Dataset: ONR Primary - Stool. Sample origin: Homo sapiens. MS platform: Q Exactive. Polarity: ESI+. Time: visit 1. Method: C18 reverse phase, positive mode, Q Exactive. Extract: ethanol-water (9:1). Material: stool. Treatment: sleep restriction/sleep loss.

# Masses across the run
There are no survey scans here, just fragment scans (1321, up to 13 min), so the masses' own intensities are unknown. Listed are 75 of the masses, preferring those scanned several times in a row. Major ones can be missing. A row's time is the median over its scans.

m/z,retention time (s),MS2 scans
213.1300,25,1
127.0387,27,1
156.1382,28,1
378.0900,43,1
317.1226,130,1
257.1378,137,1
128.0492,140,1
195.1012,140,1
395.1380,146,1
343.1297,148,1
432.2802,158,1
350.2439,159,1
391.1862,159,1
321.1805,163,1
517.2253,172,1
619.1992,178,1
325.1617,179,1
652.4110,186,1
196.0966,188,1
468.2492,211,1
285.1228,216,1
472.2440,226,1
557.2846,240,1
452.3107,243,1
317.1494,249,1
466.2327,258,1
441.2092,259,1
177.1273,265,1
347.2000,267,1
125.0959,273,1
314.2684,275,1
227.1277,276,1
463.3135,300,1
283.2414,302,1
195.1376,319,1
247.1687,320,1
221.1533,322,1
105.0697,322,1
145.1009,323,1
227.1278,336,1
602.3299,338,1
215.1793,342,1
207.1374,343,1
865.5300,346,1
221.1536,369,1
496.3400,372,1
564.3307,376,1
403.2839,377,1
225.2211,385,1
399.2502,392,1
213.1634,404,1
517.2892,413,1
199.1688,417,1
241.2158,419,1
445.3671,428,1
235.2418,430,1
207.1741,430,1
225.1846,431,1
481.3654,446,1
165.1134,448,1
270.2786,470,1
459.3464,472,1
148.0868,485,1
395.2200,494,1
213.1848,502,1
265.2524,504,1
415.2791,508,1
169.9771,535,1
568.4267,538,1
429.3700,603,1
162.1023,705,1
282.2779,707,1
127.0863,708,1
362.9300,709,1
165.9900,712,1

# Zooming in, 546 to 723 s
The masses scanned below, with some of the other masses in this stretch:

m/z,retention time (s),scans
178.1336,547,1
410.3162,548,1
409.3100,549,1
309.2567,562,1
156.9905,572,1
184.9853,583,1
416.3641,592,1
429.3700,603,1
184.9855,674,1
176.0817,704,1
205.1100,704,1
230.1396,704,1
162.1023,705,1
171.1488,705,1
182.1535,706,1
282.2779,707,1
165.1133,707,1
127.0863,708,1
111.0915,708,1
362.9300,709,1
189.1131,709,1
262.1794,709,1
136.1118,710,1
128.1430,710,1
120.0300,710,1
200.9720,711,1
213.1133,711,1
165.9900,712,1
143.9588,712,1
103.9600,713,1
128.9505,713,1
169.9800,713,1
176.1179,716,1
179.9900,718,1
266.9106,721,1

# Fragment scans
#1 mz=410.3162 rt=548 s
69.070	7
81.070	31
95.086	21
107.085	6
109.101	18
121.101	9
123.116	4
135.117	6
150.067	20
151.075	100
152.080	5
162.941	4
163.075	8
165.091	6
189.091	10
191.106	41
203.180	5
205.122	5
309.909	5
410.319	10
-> The ion is best explained as C28H42O2+.

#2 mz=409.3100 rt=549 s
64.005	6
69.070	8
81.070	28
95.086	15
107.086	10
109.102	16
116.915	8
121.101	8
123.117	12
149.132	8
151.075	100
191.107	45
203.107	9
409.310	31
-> Ion formula C28H41O2+; adduct and structure open. Class: Prenol lipids.

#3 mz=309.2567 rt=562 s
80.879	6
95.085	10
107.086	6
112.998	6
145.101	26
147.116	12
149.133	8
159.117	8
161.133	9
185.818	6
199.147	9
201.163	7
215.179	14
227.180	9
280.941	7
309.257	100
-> Tentative composition C23H33+.

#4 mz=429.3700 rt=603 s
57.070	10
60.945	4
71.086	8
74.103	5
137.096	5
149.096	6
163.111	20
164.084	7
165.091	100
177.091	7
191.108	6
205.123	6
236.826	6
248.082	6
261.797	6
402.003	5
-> Ion formula C29H49O2+; adduct and structure open. Class: Prenol lipids.
Chance of each structure for C29H48O2 [M+H]+:
  Cc1c(C)c2c(c(C)c1O)CCC(C)(C=CCC(C)CCCC(C)CCCC(C)C)O2, p=0.26
  not listed, p=0.74

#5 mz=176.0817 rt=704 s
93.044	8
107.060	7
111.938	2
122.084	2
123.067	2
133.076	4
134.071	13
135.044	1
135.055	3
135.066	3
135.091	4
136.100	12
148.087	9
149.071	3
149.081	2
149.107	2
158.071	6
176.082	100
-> Ion formula C9H10N3O+; adduct and structure open.

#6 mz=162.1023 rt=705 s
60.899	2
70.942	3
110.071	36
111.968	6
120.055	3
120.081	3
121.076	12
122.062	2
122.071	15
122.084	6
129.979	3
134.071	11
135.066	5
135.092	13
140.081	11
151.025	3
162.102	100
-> Ion formula C9H12N3+; adduct and structure open.

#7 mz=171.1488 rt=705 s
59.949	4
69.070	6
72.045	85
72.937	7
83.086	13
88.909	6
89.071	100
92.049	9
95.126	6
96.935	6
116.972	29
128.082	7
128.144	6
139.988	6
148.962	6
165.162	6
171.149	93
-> Ion C9H19N2O+, likely [M+H]+ of C9H18N2O; structure open.
Chance of each structure for C9H18N2O [M+H]+:
  3-Cyclohexyl-1,1-dimethylurea, CN(C)C(=O)NC1CCCCC1, p=0.28
  not listed, p=0.72

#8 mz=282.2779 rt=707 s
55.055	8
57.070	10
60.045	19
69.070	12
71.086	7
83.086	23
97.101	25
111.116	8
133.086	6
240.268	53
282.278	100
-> Ion formula C18H36NO+; adduct and structure open.
Chance of each structure:
  N-[(E)-hexadec-2-enyl]acetamide, CCCCCCCCCCCCCC=CCNC(C)=O as [M+H]+, p=0.44
  N-[(2S,3R)-3-hydroxyhexadecan-2-yl]acetamide, CCCCCCCCCCCCCC(O)C(C)NC(C)=O as [M+H-H2O]+, p=0.08
  not listed, p=0.48

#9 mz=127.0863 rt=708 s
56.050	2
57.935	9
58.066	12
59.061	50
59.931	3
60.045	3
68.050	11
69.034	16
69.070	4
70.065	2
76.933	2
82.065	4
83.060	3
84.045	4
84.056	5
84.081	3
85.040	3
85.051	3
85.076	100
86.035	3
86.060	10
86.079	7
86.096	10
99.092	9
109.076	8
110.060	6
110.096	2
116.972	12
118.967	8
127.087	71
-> Ion C6H11N2O+, likely [M+H]+ of C6H10N2O; structure open.
Chance of each structure for C6H10N2O [M+H]+:
  2,4-dimethyl-4,5-dihydro-1H-pyrimidin-6-one, CC1=NC(C)CC(=O)N1, p=0.45
  2-methyl-1,4,5,6-tetrahydro-1,3-diazepin-7-one, CC1=NCCCC(=O)N1, p=0.06
  not listed, p=0.49

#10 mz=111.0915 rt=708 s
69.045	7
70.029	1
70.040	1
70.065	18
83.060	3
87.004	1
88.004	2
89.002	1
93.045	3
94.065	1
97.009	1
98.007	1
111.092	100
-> Ion formula C6H11N2+; adduct and structure open.

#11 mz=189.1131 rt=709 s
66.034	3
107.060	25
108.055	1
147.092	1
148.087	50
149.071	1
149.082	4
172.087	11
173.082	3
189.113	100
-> Ion formula C10H13N4+; adduct and structure open.

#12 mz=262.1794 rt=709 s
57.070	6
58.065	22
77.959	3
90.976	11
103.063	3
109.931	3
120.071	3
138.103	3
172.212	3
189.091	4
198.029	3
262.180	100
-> Ion formula C16H24NO2+; adduct and structure open. This scan alone may not settle the call.

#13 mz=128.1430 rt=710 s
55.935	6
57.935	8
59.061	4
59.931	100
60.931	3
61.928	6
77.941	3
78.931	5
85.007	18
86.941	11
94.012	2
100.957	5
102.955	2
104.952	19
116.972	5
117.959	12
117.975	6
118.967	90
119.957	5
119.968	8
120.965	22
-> Tentative composition C8H18N+. Much of the strong signal is not assigned to this ion.

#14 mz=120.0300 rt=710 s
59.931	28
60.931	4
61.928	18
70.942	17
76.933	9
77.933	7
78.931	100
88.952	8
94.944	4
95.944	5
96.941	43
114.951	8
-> Reads as inorganic or metal-containing ion.

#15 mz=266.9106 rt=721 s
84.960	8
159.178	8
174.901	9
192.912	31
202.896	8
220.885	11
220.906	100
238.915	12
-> Precursor loses CO to 238.915, CH2O2 to 220.906, C2H2O3 to 192.912. Formula: undetermined. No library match.

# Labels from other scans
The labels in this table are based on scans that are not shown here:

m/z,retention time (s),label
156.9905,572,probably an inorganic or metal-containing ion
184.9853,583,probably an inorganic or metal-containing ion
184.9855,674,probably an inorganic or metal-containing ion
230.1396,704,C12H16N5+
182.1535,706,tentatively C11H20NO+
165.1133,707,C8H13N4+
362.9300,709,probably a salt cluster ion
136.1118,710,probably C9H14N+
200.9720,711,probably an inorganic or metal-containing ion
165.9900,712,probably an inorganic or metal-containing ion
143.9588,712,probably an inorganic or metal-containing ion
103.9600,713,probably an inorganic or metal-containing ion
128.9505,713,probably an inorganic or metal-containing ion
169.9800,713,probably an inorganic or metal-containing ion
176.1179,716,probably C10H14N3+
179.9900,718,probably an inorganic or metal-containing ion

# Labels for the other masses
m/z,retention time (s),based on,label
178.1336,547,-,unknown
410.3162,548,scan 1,C28H42O2+
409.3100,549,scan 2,C28H41O2+
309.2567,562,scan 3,tentatively C23H33+
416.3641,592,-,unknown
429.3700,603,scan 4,C29H49O2+
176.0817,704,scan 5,C9H10N3O+
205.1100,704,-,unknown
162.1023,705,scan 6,C9H12N3+
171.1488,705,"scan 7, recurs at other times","probably C9H18N2O [M+H]+ (perhaps background, or a peak's tail)"
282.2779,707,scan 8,C18H36NO+
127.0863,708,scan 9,probably C6H10N2O [M+H]+
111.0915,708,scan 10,C6H11N2+
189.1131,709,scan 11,C10H13N4+
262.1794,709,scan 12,probably C16H24NO2+
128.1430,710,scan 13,tentatively C8H18N+ (the spectrum may be mixed)
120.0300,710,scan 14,probably an inorganic or metal-containing ion
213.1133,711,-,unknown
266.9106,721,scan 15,unknown